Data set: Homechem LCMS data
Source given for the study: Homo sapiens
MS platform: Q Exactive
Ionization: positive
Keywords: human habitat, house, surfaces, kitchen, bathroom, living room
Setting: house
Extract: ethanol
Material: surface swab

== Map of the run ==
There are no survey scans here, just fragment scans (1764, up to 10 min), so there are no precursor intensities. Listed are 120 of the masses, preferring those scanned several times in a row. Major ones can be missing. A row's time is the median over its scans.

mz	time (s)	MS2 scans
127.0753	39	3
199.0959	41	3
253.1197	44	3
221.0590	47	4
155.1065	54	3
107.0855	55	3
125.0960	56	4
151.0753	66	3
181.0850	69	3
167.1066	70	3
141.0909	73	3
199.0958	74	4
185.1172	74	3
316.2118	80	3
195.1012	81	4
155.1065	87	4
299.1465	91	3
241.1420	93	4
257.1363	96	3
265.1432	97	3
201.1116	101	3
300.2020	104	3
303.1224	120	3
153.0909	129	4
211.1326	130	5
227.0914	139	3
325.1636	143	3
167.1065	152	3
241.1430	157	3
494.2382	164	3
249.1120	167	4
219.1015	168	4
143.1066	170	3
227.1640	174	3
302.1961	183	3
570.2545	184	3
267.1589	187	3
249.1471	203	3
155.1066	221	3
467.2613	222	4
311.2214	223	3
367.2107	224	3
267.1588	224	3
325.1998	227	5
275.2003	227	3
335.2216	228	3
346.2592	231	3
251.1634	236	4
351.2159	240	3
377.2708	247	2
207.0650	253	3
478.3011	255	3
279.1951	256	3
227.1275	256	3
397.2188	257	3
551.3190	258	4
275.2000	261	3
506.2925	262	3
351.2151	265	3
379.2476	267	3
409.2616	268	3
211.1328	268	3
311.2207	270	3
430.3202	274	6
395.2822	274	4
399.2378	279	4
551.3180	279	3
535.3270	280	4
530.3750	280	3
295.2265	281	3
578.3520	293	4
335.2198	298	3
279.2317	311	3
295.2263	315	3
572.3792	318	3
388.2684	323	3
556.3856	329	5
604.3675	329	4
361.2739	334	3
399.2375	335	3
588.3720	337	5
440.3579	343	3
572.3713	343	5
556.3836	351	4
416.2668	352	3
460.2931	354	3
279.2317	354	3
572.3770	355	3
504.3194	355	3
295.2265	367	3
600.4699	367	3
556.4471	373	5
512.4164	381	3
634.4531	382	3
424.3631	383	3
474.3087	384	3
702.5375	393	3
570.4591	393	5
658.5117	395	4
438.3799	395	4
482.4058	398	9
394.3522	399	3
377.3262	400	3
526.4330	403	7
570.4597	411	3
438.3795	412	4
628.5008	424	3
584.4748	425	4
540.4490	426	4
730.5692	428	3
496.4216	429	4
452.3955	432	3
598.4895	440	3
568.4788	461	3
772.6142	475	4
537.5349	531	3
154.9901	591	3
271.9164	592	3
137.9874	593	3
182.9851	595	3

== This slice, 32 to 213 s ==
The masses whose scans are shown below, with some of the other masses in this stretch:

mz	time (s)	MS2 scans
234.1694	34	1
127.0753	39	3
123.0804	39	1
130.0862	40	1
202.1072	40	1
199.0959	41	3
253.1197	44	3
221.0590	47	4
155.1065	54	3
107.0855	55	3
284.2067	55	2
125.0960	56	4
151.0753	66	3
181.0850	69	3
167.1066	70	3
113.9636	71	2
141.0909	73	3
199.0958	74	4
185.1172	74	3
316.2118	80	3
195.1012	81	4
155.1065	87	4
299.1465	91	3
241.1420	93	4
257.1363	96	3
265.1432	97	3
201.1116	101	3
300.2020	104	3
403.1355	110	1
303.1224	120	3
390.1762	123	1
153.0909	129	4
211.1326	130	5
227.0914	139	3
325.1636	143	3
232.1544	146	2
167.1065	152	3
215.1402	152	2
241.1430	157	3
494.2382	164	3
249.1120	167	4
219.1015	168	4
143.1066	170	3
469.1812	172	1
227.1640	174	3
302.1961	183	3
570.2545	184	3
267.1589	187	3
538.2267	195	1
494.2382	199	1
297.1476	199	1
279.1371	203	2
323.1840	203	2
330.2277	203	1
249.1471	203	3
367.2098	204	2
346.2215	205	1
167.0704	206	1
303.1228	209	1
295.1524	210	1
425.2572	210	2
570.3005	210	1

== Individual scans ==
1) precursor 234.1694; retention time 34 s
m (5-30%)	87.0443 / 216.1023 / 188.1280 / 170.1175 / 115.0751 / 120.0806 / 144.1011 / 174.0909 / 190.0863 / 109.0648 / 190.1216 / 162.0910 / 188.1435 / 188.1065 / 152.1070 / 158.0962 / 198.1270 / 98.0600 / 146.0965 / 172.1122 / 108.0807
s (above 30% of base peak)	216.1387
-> Ion formula probably C11H24NO4+. This scan alone may not settle the call.

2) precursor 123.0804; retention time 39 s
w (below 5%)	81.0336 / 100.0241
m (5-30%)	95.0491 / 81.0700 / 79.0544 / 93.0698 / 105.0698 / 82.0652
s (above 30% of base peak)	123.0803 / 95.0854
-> Ion formula C8H11O+; adduct and structure open.
Peak assignments: 79.0544 C6H7+ (C2H4O lost); 81.0336 C5H5O+ (C3H6 lost); 81.0700 C6H9+ (C2H2O lost); 93.0698 C7H9+ (CH2O lost); 95.0491 C6H7O+ (C2H4 lost); 95.0854 C7H11+ (CO lost); 105.0698 C8H9+ (H2O lost); 123.0803 C8H11O+ precursor

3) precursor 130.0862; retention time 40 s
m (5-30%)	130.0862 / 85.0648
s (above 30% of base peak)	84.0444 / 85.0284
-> Ion formula C6H12NO2+; adduct and structure open.
Peak assignments: 84.0444 C4H6NO+ (C2H6O lost); 85.0284 C4H5O2+ (C2H7N lost); 85.0648 C5H9O+ (CH3NO lost); 130.0862 C6H12NO2+ precursor

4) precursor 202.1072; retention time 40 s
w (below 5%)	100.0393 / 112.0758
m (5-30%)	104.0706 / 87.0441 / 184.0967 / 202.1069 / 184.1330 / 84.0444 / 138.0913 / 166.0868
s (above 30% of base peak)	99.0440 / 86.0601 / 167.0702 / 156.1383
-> Ion formula probably C9H16NO4+.
Peak assignments: 84.0444 C4H6NO+ (C5H10O3 lost); 86.0601 C4H8NO+ (C5H8O3 lost); 87.0441 C4H7O2+ (C5H9NO2 lost); 99.0440 C5H7O2+ (C4H9NO2 lost); 100.0393 C4H6NO2+ (C5H10O2 lost); 104.0706 C4H10NO2+ (C5H6O2 lost); 112.0758 C6H10NO+ (C3H6O3 lost); 138.0913 C8H12NO+ (CH2O2 + H2O lost); 166.0868 C9H12NO2+ (2 H2O lost); 167.0702 C9H11O3+ (H2O + NH3 lost); 184.0967 C9H14NO3+ (H2O lost); 202.1069 C9H16NO4+ precursor

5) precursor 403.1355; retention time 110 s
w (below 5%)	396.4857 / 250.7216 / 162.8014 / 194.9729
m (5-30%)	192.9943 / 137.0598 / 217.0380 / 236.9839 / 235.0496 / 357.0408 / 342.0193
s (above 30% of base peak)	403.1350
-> Ion formula probably C19H24NaO8+. This scan alone may not settle the call.

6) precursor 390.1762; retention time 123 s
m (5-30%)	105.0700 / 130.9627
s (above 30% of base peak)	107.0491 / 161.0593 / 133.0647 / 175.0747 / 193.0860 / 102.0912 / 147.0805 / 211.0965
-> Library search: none. Ranked ion formulas (unconfirmed): C17H28NO9+ 0.76; C18H32NO4S2+ 0.21. If C17H28NO9+: assigned product ions: 211.0965 C11H15O4+, 193.0860 C11H13O3+, 175.0747 C11H11O2+, 161.0593 C10H9O2+, 147.0805 C10H11O+, 133.0647 C9H9O+, 107.0491 C7H7O+, 105.0700 C8H9+.

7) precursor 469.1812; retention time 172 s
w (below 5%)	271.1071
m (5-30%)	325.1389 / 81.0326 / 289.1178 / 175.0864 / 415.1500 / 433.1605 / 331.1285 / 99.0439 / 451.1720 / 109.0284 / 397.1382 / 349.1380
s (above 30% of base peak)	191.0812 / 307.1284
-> Ion formula probably C21H29N2O10+.
Peak assignments: 81.0326 C5H5O+; 99.0439 C5H7O2+; 109.0284 C6H5O2+; 175.0864 C10H11N2O+; 191.0812 C10H11N2O2+; 271.1071 C15H15N2O3+ (C6H14O7 lost); 289.1178 C15H17N2O4+ (C6H12O6 lost); 307.1284 C15H19N2O5+ (C6H10O5 lost); 325.1389 C15H21N2O6+ (C6H8O4 lost); 331.1285 C17H19N2O5+ (C4H10O5 lost); 349.1380 C17H21N2O6+ (C4H8O4 lost); 397.1382 C21H21N2O6+; 415.1500 C21H23N2O7+ (3 H2O lost); 433.1605 C21H25N2O8+ (2 H2O lost); 451.1720 C21H27N2O9+ (H2O lost)

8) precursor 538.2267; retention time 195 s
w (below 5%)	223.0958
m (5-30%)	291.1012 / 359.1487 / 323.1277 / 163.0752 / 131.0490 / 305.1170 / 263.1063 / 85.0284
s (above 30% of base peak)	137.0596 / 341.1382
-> [M+NH4]+ of C26H32O11; a weak lead is Matairesinoside, COc1cc(CC2COC(=O)C2Cc2ccc(OC3OC(CO)C(O)C(O)C3O)c(OC)c2)ccc1O or something close to it. Class: Lignan glycosides.
Peak assignments: 85.0284 C4H5O2+; 131.0490 C9H7O+; 137.0596 C8H9O2+; 163.0752 C10H11O2+; 223.0958 C12H15O4+; 263.1063 C18H15O2+; 291.1012 C19H15O3+; 341.1382 C20H21O5+ (C6H15NO6 lost); 359.1487 C20H23O6+ (C6H13NO5 lost)

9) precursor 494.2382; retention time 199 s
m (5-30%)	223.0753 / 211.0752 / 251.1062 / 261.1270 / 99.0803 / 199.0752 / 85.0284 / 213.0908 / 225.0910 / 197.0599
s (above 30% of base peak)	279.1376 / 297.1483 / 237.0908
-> Ion formula C25H36NO9+; adduct and structure open.
Peak assignments: 85.0284 C4H5O2+; 99.0803 C6H11O+; 197.0599 C13H9O2+; 199.0752 C13H11O2+; 211.0752 C14H11O2+; 213.0908 C14H13O2+; 223.0753 C15H11O2+; 225.0910 C15H13O2+; 237.0908 C16H13O2+; 251.1062 C17H15O2+; 261.1270 C19H17O+; 297.1483 C19H21O3+ (C6H15NO6 lost)

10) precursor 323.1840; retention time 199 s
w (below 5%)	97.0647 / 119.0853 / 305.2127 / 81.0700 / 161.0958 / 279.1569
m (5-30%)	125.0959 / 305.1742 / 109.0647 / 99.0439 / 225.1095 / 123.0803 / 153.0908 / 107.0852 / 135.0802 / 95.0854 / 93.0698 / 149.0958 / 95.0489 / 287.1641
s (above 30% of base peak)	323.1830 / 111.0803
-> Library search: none. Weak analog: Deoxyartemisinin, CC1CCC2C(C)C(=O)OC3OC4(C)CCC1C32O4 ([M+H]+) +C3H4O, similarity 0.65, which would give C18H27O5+. Ranked ion formulas (unconfirmed): C18H27O5+ 0.85. If C18H27O5+: assigned ions: 305.1742 C18H25O4+, 287.1641 C18H23O3+, 161.0958 C11H13O+, 153.0908 C9H13O2+, 149.0958 C10H13O+, 135.0802 C9H11O+, 125.0959 C8H13O+, 123.0803 C8H11O+, 119.0853 C9H11+, 111.0803 C7H11O+, 109.0647 C7H9O+, 107.0852 C8H11+, 99.0439 C5H7O2+, 97.0647 C6H9O+, 95.0854 C7H11+, 95.0489 C6H7O+, 93.0698 C7H9+, 81.0700 C6H9+. Neutral losses: H2O to 305.1742.

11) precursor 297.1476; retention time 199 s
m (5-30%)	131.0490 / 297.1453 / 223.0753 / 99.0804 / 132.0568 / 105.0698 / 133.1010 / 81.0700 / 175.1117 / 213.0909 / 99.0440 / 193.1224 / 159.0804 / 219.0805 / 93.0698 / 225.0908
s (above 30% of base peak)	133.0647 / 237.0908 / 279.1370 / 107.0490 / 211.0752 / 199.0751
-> Ion formula probably C19H21O3+.
Peak assignments: 81.0700 C6H9+; 93.0698 C7H9+; 99.0440 C5H7O2+ (C14H14O lost); 99.0804 C6H11O+ (C13H10O2 lost); 105.0698 C8H9+ (C11H12O3 lost); 107.0490 C7H7O+ (C12H14O2 lost); 131.0490 C9H7O+ (C10H14O2 lost); 132.0568 C9H8O+•; 133.0647 C9H9O+ (C10H12O2 lost); 133.1010 C10H13+ (C9H8O3 lost); 159.0804 C11H11O+ (C8H10O2 lost); 175.1117 C12H15O+ (C7H6O2 lost); 193.1224 C12H17O2+ (C7H4O lost); 199.0751 C13H11O2+ (C6H10O lost); 211.0752 C14H11O2+ (C5H10O lost); 213.0909 C14H13O2+ (C5H8O lost); 219.0805 C16H11O+; 223.0753 C15H11O2+ (C4H10O lost); 225.0908 C15H13O2+ (C4H8O lost); 237.0908 C16H13O2+ (C3H8O lost); 279.1370 C19H19O2+ (H2O lost); 297.1453 C19H21O3+ precursor

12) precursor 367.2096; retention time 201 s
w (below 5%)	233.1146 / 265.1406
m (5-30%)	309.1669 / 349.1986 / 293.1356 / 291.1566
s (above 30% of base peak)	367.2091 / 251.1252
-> C18H32NaO6+; most likely C18H32O6 as [M+Na]+. No structure assigned.
Peak assignments: 233.1146 C12H18NaO3+ (C6H14O3 lost); 251.1252 C12H20NaO4+ (C6H12O2 lost); 265.1406 C13H22NaO4+ (C5H10O2 lost); 291.1566 C15H24NaO4+ (C3H8O2 lost); 293.1356 C14H22NaO5+ (C4H10O lost); 309.1669 C15H26NaO5+ (C3H6O lost); 349.1986 C18H30NaO5+ (H2O lost); 367.2091 C18H32NaO6+ precursor

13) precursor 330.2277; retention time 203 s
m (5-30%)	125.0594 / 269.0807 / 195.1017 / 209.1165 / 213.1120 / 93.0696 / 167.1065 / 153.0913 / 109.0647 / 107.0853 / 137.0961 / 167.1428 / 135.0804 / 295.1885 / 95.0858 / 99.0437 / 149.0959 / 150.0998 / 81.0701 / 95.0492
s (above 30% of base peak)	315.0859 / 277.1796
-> Ion formula C17H32NO5+; adduct and structure open. This scan alone may not settle the call.

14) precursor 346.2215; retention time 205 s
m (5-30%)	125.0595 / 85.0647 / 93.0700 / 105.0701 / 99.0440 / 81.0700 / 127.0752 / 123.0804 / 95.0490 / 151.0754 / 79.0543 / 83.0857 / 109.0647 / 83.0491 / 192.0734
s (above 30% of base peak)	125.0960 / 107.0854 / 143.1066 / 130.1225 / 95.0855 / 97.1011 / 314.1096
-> Ion formula probably C17H32NO6+. This scan alone may not settle the call.
Peak assignments: 79.0543 C6H7+; 81.0700 C6H9+; 83.0491 C5H7O+; 83.0857 C6H11+; 85.0647 C5H9O+; 93.0700 C7H9+; 95.0490 C6H7O+; 95.0855 C7H11+; 97.1011 C7H13+; 99.0440 C5H7O2+; 105.0701 C8H9+; 107.0854 C8H11+; 109.0647 C7H9O+; 123.0804 C8H11O+; 125.0595 C7H9O2+; 125.0960 C8H13O+; 127.0752 C7H11O2+; 143.1066 C8H15O2+; 151.0754 C9H11O2+

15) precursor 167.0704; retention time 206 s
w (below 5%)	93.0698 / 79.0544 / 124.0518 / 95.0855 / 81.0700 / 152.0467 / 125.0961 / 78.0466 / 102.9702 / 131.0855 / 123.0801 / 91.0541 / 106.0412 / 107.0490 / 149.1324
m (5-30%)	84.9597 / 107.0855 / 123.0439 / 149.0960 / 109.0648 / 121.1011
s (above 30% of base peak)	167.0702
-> C9H11O3+; most likely C9H10O3 as [M+H]+. No structure assigned.
Peak assignments: 78.0466 C6H6+•; 79.0544 C6H7+ (C3H4O3 lost); 81.0700 C6H9+ (C3H2O3 lost); 91.0541 C7H7+ (C2H4O3 lost); 93.0698 C7H9+ (C2H2O3 lost); 95.0855 C7H11+ (C2O3 lost); 106.0412 C7H6O+•; 107.0490 C7H7O+ (C2H4O2 lost); 109.0648 C7H9O+ (C2H2O2 lost); 123.0439 C7H7O2+ (C2H4O lost); 123.0801 C8H11O+ (CO2 lost); 124.0518 C7H8O2+•; 152.0467 C8H8O3+•; 167.0702 C9H11O3+ precursor

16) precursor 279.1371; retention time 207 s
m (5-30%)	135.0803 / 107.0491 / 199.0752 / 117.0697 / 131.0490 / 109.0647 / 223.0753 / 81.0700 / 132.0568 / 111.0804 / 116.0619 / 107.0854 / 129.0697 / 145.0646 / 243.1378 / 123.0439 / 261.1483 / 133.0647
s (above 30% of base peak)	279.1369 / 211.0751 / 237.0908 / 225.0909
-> C19H19O2+; most likely C19H18O2 as [M+H]+. No structure assigned.
Structure candidates, most likely first: 0.26 Oc1ccc2cc1Oc1ccc(cc1)CCC=CC=CC2 as [M+H]+; 0.04 Oc1ccc2cc1Oc1ccc(cc1)CCC=CC(O)CC2 as [M+H-H2O]+; 0.70 not listed
Peak assignments: 81.0700 C6H9+ (C13H10O2 lost); 107.0491 C7H7O+ (C12H12O lost); 107.0854 C8H11+ (C11H8O2 lost); 109.0647 C7H9O+ (C12H10O lost); 111.0804 C7H11O+ (C12H8O lost); 117.0697 C9H9+ (C10H10O2 lost); 123.0439 C7H7O2+ (C12H12 lost); 129.0697 C10H9+ (C9H10O2 lost); 131.0490 C9H7O+ (C10H12O lost); 132.0568 C9H8O+•; 133.0647 C9H9O+ (C10H10O lost); 135.0803 C9H11O+ (C10H8O lost); 145.0646 C10H9O+ (C9H10O lost); 199.0752 C13H11O2+ (C6H8 lost); 211.0751 C14H11O2+ (C5H8 lost); 223.0753 C15H11O2+ (C4H8 lost); 225.0909 C15H13O2+ (C4H6 lost); 237.0908 C16H13O2+ (C3H6 lost); 279.1369 C19H19O2+ precursor

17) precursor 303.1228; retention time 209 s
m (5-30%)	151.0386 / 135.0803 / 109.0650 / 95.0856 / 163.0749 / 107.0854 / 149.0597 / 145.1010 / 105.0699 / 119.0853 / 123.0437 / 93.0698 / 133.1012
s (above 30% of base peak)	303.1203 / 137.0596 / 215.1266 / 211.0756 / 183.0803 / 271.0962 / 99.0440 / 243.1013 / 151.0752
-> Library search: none. Formula: undetermined. Neutral losses: CH4O to 271.0962, C2H4O2 to 243.1013. Fragments with one fitting formula: 145.1010 C11H13+, 137.0596 C8H9O2+, 135.0803 C9H11O+, 133.1012 C10H13+, 123.0437 C7H7O2+, 119.0853 C9H11+, 109.0650 C7H9O+, 107.0854 C8H11+, 105.0699 C8H9+, 99.0440 C5H7O2+, 95.0856 C7H11+, 93.0698 C7H9+.

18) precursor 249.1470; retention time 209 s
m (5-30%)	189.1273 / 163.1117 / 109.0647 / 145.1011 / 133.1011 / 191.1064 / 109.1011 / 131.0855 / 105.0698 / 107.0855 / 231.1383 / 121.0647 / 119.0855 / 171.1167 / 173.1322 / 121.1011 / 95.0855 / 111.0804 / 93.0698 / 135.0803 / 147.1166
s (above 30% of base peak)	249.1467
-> C13H22NaO3+; most likely C13H22O3 as [M+Na]+. No structure assigned. Another ion of the same compound would help confirm this.
Peak assignments: 93.0698 C7H9+ (C6H13NaO3 lost); 95.0855 C7H11+ (C6H11NaO3 lost); 105.0698 C8H9+; 107.0855 C8H11+ (C5H11NaO3 lost); 109.0647 C7H9O+ (C6H13NaO2 lost); 109.1011 C8H13+ (C5H9NaO3 lost); 111.0804 C7H11O+ (C6H11NaO2 lost); 119.0855 C9H11+; 121.0647 C8H9O+; 121.1011 C9H13+ (C4H9NaO3 lost); 131.0855 C10H11+; 133.1011 C10H13+; 135.0803 C9H11O+; 145.1011 C11H13+; 147.1166 C11H15+; 163.1117 C11H15O+; 171.1167 C13H15+; 173.1322 C13H17+; 189.1273 C13H17O+; 249.1467 C13H22NaO3+ precursor

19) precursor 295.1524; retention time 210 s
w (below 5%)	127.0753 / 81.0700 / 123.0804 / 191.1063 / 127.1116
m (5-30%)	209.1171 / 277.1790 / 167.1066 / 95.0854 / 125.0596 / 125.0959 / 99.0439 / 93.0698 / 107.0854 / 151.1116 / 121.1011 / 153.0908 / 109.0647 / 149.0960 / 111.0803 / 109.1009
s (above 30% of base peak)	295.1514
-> Ion formula probably C14H24NaO5+. Another ion of the same compound would help confirm this.
Peak assignments: 81.0700 C6H9+; 93.0698 C7H9+; 95.0854 C7H11+; 99.0439 C5H7O2+ (C9H17NaO3 lost); 107.0854 C8H11+ (C6H13NaO5 lost); 109.0647 C7H9O+ (C7H15NaO4 lost); 109.1009 C8H13+ (C6H11NaO5 lost); 111.0803 C7H11O+ (C7H13NaO4 lost); 121.1011 C9H13+ (C5H11NaO5 lost); 123.0804 C8H11O+ (C6H13NaO4 lost); 125.0596 C7H9O2+ (C7H15NaO3 lost); 125.0959 C8H13O+ (C6H11NaO4 lost); 127.0753 C7H11O2+ (C7H13NaO3 lost); 127.1116 C8H15O+ (C6H9NaO4 lost); 149.0960 C10H13O+; 151.1116 C10H15O+ (C4H9NaO4 lost); 153.0908 C9H13O2+ (C5H11NaO3 lost); 167.1066 C10H15O2+ (C4H9NaO3 lost); 191.1063 C12H15O2+; 209.1171 C12H17O3+; 295.1514 C14H24NaO5+ precursor

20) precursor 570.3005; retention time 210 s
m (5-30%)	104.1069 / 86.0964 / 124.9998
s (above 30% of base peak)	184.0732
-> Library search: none. Ranked ion formulas (unconfirmed): C23H50NNaO11P+ 0.49. Fragments with one fitting formula: 104.1069 C5H14NO+, 86.0964 C5H12N+. Commonly read as 104.1069 (choline), though other structures fit.

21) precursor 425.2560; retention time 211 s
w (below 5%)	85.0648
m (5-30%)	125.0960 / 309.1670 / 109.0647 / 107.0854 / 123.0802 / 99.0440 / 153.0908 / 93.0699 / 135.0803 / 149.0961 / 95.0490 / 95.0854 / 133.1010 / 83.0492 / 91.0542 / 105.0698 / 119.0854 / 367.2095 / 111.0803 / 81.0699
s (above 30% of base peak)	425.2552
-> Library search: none. Formula: undetermined. Fragments with one fitting formula: 149.0961 C10H13O+, 135.0803 C9H11O+, 133.1010 C10H13+, 125.0960 C8H13O+, 123.0802 C8H11O+, 119.0854 C9H11+, 111.0803 C7H11O+, 109.0647 C7H9O+, 107.0854 C8H11+, 105.0698 C8H9+, 99.0440 C5H7O2+, 95.0854 C7H11+, 95.0490 C6H7O+, 93.0699 C7H9+, 91.0542 C7H7+, 85.0648 C5H9O+, 83.0492 C5H7O+, 81.0699 C6H9+. Commonly read as 91.0542 (benzyl or tropylium), though other structures fit.

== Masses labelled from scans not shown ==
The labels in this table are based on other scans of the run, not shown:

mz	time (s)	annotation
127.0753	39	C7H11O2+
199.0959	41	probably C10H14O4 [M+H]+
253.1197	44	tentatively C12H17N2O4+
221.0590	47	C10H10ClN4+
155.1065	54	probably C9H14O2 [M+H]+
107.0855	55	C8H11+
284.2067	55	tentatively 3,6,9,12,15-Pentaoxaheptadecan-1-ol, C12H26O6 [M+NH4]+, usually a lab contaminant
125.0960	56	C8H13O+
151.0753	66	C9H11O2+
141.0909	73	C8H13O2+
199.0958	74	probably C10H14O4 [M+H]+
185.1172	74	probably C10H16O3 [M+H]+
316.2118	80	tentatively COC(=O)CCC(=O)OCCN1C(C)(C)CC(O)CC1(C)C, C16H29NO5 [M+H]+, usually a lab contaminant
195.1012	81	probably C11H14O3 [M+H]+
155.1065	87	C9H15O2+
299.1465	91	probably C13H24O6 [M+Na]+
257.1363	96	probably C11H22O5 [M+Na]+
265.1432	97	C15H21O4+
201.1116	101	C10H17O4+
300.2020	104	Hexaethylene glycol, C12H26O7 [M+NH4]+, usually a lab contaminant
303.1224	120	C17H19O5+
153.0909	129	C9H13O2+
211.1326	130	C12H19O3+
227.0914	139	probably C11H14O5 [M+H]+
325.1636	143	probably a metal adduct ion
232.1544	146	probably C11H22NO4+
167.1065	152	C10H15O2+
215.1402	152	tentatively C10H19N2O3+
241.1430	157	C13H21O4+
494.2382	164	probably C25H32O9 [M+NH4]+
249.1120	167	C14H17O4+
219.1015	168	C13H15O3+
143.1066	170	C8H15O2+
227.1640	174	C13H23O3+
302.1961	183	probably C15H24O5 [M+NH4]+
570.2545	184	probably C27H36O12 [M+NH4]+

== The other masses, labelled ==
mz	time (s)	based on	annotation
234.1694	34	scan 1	tentatively C11H24NO4+
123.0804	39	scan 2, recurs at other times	C8H11O+ (perhaps background, or a peak's tail)
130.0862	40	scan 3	C6H12NO2+
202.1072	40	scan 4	tentatively C9H16NO4+
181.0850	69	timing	probably [M+H-H2O]+ of the molecule that gives 199.0958 (C10H14O4)
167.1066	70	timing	probably [M+H-H2O]+ of the molecule that gives 185.1172 (C10H16O3)
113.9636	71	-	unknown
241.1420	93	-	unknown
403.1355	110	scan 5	tentatively C19H24NaO8+
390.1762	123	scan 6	unknown
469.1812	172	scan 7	tentatively C21H29N2O10+
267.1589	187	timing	probably [M+H-H2O]+ of the molecule that gives 302.1961 (C15H24O5)
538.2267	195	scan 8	tentatively Matairesinoside or an isomer, C26H32O11 [M+NH4]+
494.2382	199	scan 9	C25H36NO9+
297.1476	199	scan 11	tentatively C19H21O3+
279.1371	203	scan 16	probably C19H18O2 [M+H]+
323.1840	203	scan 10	unknown
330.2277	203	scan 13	probably C17H32NO5+
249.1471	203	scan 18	probably C13H22O3 [M+Na]+
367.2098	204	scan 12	probably C18H32O6 [M+Na]+
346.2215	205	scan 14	tentatively C17H32NO6+
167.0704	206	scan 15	probably C9H10O3 [M+H]+
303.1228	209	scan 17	unknown
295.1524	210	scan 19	tentatively C14H24NaO5+
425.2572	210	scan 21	unknown
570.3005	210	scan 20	unknown

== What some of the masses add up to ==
- At 74 s, 2 masses probably come from one molecule, C10H14O4: 199.0958 [M+H]+ and 181.0850 [M+H-H2O]+.
- At 74 s, 2 masses probably come from one molecule, C10H16O3: 185.1172 [M+H]+ and 167.1066 [M+H-H2O]+.
- At 183 s, 2 masses probably come from one molecule, C15H24O5: 302.1961 [M+NH4]+ and 267.1589 [M+H-H2O]+.